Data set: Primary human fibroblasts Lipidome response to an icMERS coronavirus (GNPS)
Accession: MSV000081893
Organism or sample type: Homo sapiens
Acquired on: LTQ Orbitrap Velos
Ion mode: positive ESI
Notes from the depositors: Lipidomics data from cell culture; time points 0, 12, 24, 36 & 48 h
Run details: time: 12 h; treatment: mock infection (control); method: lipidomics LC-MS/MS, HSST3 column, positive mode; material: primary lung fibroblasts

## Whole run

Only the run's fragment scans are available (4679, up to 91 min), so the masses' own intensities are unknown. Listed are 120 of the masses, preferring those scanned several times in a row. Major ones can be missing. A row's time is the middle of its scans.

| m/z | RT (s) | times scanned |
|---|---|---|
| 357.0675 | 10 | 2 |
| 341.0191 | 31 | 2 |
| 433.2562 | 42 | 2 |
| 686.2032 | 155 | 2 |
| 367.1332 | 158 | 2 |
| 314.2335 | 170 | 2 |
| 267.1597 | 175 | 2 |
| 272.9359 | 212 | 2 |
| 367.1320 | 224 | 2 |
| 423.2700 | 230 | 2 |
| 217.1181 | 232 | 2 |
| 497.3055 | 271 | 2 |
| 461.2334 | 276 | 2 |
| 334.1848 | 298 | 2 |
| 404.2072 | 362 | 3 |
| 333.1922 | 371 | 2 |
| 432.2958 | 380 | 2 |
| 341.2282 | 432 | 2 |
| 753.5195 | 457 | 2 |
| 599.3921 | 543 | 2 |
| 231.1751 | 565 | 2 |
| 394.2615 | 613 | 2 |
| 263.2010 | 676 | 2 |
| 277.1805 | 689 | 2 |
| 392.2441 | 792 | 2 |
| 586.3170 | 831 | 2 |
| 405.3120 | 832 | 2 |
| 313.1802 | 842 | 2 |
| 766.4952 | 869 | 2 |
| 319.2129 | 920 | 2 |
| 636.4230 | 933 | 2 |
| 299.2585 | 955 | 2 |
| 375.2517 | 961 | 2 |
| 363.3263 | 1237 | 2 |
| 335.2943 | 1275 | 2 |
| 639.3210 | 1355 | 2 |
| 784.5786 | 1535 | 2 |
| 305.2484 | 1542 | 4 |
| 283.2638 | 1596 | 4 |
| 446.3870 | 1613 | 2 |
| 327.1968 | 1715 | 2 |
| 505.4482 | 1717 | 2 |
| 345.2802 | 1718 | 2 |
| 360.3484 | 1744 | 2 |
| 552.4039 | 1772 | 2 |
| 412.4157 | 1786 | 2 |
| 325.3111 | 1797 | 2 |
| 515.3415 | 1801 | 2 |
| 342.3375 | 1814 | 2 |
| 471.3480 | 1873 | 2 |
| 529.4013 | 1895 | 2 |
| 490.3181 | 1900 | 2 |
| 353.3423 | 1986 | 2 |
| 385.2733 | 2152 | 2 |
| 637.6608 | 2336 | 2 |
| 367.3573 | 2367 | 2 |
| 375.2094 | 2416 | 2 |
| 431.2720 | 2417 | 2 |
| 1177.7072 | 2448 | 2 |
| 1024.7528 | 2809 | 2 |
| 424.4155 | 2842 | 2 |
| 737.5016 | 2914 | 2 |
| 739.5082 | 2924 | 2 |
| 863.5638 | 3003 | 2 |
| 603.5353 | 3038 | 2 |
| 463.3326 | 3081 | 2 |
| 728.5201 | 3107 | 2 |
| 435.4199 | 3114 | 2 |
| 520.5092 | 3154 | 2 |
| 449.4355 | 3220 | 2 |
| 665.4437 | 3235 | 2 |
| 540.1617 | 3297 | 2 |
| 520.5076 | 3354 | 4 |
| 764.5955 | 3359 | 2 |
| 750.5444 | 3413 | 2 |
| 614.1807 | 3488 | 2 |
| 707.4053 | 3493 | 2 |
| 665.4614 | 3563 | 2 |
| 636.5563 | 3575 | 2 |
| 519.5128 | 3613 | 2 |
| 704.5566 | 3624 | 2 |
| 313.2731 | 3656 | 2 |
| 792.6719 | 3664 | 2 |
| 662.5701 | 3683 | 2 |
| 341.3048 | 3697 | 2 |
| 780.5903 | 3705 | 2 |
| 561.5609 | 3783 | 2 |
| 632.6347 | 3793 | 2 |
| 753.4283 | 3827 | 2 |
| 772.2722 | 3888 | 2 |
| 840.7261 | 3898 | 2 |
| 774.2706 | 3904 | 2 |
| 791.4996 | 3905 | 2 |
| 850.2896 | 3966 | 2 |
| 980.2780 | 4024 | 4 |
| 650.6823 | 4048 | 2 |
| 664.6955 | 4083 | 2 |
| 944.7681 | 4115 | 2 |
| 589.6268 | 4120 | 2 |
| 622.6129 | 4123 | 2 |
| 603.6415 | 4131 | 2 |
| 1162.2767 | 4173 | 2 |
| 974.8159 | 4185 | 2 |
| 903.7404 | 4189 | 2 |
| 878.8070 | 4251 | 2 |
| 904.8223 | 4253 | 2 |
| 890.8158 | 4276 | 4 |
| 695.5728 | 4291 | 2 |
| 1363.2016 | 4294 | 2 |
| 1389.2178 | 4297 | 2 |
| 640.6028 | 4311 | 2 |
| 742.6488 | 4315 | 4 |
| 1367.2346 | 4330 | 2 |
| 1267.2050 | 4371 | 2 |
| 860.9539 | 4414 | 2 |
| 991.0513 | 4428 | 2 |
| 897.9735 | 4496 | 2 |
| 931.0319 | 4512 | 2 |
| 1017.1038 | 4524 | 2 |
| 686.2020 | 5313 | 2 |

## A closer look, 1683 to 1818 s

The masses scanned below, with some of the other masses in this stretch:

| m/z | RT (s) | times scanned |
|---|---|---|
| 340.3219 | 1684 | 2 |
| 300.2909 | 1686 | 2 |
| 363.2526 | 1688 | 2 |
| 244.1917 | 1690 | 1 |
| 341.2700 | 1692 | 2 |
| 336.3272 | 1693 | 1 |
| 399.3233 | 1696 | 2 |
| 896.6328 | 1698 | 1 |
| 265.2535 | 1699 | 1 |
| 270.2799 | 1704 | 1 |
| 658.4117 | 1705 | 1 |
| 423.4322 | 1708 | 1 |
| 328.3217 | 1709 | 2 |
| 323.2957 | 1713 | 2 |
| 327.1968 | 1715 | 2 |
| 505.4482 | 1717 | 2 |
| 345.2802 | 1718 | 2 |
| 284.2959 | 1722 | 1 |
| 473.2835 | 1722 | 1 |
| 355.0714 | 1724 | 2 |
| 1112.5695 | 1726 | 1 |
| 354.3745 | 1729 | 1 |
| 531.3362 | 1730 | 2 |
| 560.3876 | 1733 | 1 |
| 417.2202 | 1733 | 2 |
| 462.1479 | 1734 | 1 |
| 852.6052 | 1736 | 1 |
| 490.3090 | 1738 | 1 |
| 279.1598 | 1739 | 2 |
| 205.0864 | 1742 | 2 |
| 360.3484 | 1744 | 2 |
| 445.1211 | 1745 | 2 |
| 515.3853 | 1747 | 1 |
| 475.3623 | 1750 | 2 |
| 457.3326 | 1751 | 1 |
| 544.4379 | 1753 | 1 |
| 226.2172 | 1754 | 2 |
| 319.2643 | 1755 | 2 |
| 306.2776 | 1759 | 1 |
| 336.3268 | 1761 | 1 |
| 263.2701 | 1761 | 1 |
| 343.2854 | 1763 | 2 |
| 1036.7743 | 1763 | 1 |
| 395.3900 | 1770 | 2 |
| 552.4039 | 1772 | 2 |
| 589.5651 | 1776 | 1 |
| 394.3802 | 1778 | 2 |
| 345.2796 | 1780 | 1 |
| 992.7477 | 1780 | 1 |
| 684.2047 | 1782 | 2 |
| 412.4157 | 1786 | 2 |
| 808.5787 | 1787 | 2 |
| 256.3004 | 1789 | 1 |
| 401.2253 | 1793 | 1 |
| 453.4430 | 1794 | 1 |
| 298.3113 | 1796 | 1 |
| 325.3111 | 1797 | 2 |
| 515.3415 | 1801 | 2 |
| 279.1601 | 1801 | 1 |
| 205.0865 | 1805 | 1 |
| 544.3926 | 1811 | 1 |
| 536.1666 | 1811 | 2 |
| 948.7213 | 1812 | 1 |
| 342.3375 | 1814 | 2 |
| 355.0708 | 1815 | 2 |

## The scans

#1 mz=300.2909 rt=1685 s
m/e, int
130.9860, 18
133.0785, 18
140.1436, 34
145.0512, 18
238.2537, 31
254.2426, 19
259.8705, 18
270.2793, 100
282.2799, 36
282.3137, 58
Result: Composition C18H38NO2+; not identified further. This scan alone may not settle the call. Estimated probability 0.90.
Peaks: 282.2799 = C18H36NO+ loss of H2O | 270.2793 = C17H36NO+ loss of CH2O | 238.2537 = C16H32N+ loss of C2H6O2 | 140.1436 = C9H18N+

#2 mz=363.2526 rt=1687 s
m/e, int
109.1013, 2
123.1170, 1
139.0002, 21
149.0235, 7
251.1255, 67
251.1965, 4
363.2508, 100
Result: Likely Bis(2-ethylhexyl), CCCCC(CC)COC(=O)C=CC(=O)OCC(CC)CCCC or a close isomer (C20H36O4, [M+Na]+). Estimated probability 0.76. Likely class: Fatty Acyls.
Candidates for C20H36O4 [M+Na]+, with the chance of each: Bis(2-ethylhexyl), CCCCC(CC)COC(=O)C=CC(=O)OCC(CC)CCCC 48% | 2-Butenedioic acid (2Z)-, dioctyl ester, CCCCCCCCOC(=O)C=CC(=O)OCCCCCCCC 7% | bis(6-methylheptyl) (Z)-but-2-enedioate, CC(C)CCCCCOC(=O)C=CC(=O)OCCCCCC(C)C 3% | none of these 42%
Peaks: 363.2508 = C20H36NaO4+ (precursor) | 251.1965 = C14H28NaO2+ | 251.1255 = C12H20NaO4+ | 139.0002 = C4H4NaO4+

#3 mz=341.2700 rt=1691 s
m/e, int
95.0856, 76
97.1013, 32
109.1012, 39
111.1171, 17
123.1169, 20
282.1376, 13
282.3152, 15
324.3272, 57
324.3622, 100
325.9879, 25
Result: Best ion formula, uncertain: C20H37O4+. Another ion of the same compound would help confirm this. Much of the strong signal is not assigned to this ion.

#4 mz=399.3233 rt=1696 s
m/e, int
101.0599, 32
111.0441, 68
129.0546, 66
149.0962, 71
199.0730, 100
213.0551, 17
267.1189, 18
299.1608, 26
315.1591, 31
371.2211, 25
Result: Not annotated.

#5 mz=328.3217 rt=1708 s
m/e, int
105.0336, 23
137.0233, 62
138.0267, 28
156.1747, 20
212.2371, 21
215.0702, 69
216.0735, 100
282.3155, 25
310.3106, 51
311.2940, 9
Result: Composition C20H42NO2+; not identified further. This scan alone may not settle the call.

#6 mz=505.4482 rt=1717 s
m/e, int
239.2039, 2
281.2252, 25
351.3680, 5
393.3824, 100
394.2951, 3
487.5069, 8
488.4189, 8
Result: Formula candidates: C30H57N4O2+, score 0.70. Under C30H57N4O2+: fragments: 488.4189 C30H54N3O2+, 393.3824 C25H49N2O+.

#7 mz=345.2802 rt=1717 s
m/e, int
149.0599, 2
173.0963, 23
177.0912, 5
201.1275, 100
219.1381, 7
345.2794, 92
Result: Composition C23H37O2+; not identified further. Estimated probability 0.97.
Peaks: 345.2794 = C23H37O2+ (precursor) | 219.1381 = C14H19O2+ | 201.1275 = C14H17O+ | 177.0912 = C11H13O2+ | 173.0963 = C12H13O+

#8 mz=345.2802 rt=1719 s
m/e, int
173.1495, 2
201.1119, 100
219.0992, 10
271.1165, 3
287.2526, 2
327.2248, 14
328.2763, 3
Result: Composition C23H37O2+; not identified further. This scan alone may not settle the call. Much of the strong signal is not assigned to this ion.

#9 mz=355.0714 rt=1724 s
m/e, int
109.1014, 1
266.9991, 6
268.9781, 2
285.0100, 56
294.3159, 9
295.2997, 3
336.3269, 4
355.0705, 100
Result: Likely siloxane background ion. Estimated probability 0.95.

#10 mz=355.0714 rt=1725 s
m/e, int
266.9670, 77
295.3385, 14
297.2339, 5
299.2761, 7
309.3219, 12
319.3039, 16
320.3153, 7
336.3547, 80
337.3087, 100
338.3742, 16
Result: Likely siloxane background ion. This scan alone may not settle the call. Estimated probability 0.93.

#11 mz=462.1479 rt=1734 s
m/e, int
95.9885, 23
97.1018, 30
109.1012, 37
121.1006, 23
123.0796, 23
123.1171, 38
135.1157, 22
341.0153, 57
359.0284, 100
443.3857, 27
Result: Best ion formula, uncertain: C22H30ClNNaO4S+.

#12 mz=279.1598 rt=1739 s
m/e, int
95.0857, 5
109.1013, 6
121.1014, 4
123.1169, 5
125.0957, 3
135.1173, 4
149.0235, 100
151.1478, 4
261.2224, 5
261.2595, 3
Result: C16H23O4+; most likely C16H22O4 as [M+H]+. No structure assigned. Estimated probability 0.94. Likely class: Benzene and substituted derivatives.
Peaks: 149.0235 = C8H5O3+ | 135.1173 = C10H15+ | 123.1169 = C9H15+ | 121.1014 = C9H13+ | 109.1013 = C8H13+ | 95.0857 = C7H11+

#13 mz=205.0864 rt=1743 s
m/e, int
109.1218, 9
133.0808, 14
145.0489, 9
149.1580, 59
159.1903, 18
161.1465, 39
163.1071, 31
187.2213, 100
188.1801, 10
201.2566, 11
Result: Composition C12H13O3+; not identified further. This scan alone may not settle the call. Much of the strong signal is not assigned to this ion.

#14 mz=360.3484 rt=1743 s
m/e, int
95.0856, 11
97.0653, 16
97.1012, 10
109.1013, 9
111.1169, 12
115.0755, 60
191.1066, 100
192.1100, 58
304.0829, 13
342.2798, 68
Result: Fragments with one fitting formula: 111.1169 C8H15+, 109.1013 C8H13+, 97.1012 C7H13+, 97.0653 C6H9O+, 95.0856 C7H11+.

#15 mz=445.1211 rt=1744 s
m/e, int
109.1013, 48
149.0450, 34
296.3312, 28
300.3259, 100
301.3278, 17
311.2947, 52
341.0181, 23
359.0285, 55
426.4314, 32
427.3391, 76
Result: Fragments with one fitting formula: 109.1013 C8H13+.

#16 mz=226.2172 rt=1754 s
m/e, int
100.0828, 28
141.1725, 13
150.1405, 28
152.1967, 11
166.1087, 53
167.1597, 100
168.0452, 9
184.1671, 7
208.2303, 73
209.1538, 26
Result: Best ion formula, uncertain: C14H28NO+. This scan alone may not settle the call. Much of the strong signal is not assigned to this ion.

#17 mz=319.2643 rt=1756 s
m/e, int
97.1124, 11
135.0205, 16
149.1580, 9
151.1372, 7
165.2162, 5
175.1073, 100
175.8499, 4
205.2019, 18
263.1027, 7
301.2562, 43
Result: Best ion formula, uncertain: C21H35O2+. Much of the strong signal is not assigned to this ion.

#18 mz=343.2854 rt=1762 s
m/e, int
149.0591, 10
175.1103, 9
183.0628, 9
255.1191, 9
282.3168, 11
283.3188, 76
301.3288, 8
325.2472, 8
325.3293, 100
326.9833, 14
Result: Not annotated.

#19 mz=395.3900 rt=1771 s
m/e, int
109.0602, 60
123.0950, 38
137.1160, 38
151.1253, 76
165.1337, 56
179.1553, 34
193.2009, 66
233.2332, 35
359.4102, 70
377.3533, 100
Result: Composition C26H51O2+; not identified further. This scan alone may not settle the call. Much of the strong signal is not assigned to this ion.

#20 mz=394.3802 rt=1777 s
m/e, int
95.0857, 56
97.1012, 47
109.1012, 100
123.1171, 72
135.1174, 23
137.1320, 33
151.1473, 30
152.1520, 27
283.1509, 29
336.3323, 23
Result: Formula candidates: C24H48N3O+, score 0.23. Fragments with one fitting formula: 137.1320 C10H17+, 135.1174 C10H15+, 123.1171 C9H15+, 109.1012 C8H13+, 97.1012 C7H13+, 95.0857 C7H11+.

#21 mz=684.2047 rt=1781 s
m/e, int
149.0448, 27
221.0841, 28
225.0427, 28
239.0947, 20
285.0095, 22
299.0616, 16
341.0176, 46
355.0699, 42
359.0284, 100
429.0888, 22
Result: Likely siloxane background ion. Estimated probability 0.95.

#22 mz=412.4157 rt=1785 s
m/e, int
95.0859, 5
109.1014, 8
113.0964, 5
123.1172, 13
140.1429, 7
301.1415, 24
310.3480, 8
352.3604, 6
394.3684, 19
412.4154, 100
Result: Best ion formula, uncertain: C26H54NO2+.

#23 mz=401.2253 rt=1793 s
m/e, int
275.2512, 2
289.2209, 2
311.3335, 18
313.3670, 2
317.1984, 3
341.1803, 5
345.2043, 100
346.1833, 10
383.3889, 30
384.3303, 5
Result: Best ion formula, uncertain: C23H33N2O2S+. Much of the strong signal is not assigned to this ion.

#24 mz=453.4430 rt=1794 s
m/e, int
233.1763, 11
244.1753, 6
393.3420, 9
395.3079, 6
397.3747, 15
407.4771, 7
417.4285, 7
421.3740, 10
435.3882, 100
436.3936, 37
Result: Best ion formula, uncertain: C28H57N2O2+. This scan alone may not settle the call. Much of the strong signal is not assigned to this ion.

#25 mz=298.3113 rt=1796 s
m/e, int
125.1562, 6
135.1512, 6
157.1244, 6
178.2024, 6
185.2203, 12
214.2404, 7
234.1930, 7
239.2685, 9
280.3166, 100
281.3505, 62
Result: Best ion formula, uncertain: C19H40NO+.

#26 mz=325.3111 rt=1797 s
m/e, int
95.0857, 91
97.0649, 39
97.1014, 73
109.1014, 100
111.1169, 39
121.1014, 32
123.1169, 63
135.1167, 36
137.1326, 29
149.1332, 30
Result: C21H41O2+; most likely C21H40O2 as [M+H]+. No structure assigned. Estimated probability 0.86.
Peaks: 149.1332 = C11H17+ | 137.1326 = C10H17+ | 135.1167 = C10H15+ | 123.1169 = C9H15+ | 121.1014 = C9H13+ | 111.1169 = C8H15+ | 109.1014 = C8H13+ | 97.1014 = C7H13+ | 97.0649 = C6H9O+ | 95.0857 = C7H11+

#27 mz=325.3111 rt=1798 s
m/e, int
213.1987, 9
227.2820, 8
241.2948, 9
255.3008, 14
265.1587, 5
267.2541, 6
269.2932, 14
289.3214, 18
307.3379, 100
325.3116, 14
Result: Composition C21H41O2+; not identified further. This scan alone may not settle the call. Much of the strong signal is not assigned to this ion.

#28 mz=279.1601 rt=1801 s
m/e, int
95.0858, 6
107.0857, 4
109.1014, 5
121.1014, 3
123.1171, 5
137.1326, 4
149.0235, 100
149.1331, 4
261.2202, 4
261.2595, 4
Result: C16H23O4+; most likely C16H22O4 as [M+H]+. No structure assigned. Estimated probability 0.94. Likely class: Benzene and substituted derivatives.
Peaks: 149.0235 = C8H5O3+ | 123.1171 = C9H15+ | 109.1014 = C8H13+ | 95.0858 = C7H11+

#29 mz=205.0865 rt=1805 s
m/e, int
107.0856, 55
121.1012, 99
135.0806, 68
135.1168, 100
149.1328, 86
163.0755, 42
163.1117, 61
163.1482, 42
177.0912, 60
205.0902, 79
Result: Composition C12H13O3+; not identified further. Estimated probability 0.94.
Peaks: 177.0912 = C11H13O2+ loss of CO | 163.0755 = C10H11O2+ loss of C2H2O | 135.0806 = C9H11O+ loss of C3H2O2 | 121.1012 = C9H13+ loss of C3O3 | 107.0856 = C8H11+ loss of C4H2O3

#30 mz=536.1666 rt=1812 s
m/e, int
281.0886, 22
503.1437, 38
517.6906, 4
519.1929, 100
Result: Likely siloxane background ion. This scan alone may not settle the call. Estimated probability 0.93.

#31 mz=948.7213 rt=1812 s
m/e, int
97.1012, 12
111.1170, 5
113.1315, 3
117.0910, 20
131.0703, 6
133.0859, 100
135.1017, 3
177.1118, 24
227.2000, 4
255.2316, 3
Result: C48H102NO16+; most likely C48H98O16 as [M+NH4]+. No structure assigned. Estimated probability 0.91. Likely class: Organooxygen compounds.
Candidates for C48H98O16 [M+NH4]+, with the chance of each: CCCCCCCCCCCCCCCCCCOCCOCCOCCOCCOCCOCCOCCOCCOCCOCCOCCOCCOCCOCCOCCO 60% | none of these 40%
Peaks: 227.2000 = C14H27O2+ | 177.1118 = C8H17O4+ | 133.0859 = C6H13O3+ | 131.0703 = C6H11O3+ | 117.0910 = C6H13O2+ | 111.1170 = C8H15+ | 97.1012 = C7H13+

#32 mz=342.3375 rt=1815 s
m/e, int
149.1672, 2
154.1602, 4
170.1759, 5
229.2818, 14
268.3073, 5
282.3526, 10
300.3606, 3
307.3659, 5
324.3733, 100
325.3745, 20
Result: Best ion formula, uncertain: C21H44NO2+. Much of the strong signal is not assigned to this ion.

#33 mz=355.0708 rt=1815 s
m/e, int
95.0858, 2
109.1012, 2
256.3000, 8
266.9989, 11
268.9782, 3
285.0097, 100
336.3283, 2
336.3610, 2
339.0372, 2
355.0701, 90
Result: Likely siloxane background ion. Estimated probability 0.95.

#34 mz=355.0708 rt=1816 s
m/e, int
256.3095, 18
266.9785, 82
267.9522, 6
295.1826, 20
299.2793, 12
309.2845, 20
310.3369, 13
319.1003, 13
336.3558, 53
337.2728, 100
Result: Likely siloxane background ion. This scan alone may not settle the call. Estimated probability 0.93.

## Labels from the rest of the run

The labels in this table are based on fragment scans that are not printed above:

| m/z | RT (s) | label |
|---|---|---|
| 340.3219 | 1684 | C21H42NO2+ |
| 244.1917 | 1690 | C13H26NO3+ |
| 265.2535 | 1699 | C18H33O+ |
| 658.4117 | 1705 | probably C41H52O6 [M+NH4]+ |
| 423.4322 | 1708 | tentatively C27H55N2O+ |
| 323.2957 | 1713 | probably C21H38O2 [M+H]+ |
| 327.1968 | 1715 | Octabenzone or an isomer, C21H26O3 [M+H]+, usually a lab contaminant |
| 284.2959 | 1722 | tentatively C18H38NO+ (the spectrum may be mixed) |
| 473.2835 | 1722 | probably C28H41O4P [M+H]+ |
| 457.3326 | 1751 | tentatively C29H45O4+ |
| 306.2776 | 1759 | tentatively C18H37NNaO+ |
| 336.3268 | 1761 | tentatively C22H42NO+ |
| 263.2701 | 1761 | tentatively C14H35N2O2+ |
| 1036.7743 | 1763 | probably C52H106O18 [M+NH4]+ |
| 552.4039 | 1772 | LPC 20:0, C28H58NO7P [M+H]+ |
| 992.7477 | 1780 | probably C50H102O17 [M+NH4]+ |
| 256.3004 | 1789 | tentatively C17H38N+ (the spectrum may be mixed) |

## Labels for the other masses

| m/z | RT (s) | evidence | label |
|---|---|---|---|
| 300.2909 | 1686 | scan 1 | probably C18H38NO2+ |
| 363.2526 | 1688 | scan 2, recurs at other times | likely Bis(2-ethylhexyl) or an isomer, C20H36O4 [M+Na]+, usually a lab contaminant (perhaps background, or a peak's tail) |
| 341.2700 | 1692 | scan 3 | tentatively C20H37O4+ (the spectrum may be mixed) |
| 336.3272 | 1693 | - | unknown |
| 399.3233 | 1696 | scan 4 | unknown |
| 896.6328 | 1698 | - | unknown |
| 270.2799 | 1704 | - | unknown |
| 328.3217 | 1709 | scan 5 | probably C20H42NO2+ |
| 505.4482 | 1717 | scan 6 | unknown |
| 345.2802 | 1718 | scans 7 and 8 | C23H37O2+ |
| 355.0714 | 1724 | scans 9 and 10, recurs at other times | probably a siloxane background ion (perhaps background, or a peak's tail) |
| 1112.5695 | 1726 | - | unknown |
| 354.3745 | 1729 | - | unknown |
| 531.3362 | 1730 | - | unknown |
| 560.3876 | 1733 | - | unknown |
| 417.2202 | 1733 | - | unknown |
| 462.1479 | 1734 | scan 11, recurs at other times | tentatively C22H30ClNNaO4S+ (perhaps background, or a peak's tail) |
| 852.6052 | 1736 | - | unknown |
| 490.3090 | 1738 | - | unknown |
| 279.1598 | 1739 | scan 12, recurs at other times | probably C16H22O4 [M+H]+ (perhaps background, or a peak's tail) |
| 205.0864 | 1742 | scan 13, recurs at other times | probably C12H13O3+ (the spectrum may be mixed) (perhaps background, or a peak's tail) |
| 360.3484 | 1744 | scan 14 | unknown |
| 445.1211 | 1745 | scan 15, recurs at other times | unknown (perhaps background, or a peak's tail) |
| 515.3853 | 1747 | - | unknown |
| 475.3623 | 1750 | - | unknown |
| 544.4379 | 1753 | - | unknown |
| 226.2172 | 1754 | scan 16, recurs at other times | tentatively C14H28NO+ (the spectrum may be mixed) (perhaps background, or a peak's tail) |
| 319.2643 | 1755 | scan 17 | tentatively C21H35O2+ (the spectrum may be mixed) |
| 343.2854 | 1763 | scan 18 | unknown |
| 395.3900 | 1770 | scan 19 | probably C26H51O2+ (the spectrum may be mixed) |
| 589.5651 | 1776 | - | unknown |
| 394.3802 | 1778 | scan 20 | unknown |
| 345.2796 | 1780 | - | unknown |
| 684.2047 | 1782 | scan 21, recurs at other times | probably a siloxane background ion (perhaps background, or a peak's tail) |
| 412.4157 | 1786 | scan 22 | tentatively C26H54NO2+ |
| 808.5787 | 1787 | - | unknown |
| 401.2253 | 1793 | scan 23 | tentatively C23H33N2O2S+ (the spectrum may be mixed) |
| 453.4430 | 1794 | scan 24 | tentatively C28H57N2O2+ (the spectrum may be mixed) |
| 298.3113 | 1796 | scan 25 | tentatively C19H40NO+ |
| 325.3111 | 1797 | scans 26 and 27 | probably C21H40O2 [M+H]+ |
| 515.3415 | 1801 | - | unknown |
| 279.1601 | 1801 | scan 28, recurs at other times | probably C16H22O4 [M+H]+ (perhaps background, or a peak's tail) |
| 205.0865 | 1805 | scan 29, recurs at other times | C12H13O3+ (perhaps background, or a peak's tail) |
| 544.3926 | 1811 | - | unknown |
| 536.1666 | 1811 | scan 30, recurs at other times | probably a siloxane background ion (perhaps background, or a peak's tail) |
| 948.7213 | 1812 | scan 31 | probably C48H98O16 [M+NH4]+ |
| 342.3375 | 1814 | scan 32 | tentatively C21H44NO2+ (the spectrum may be mixed) |
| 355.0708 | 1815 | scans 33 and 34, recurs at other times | probably a siloxane background ion (perhaps background, or a peak's tail) |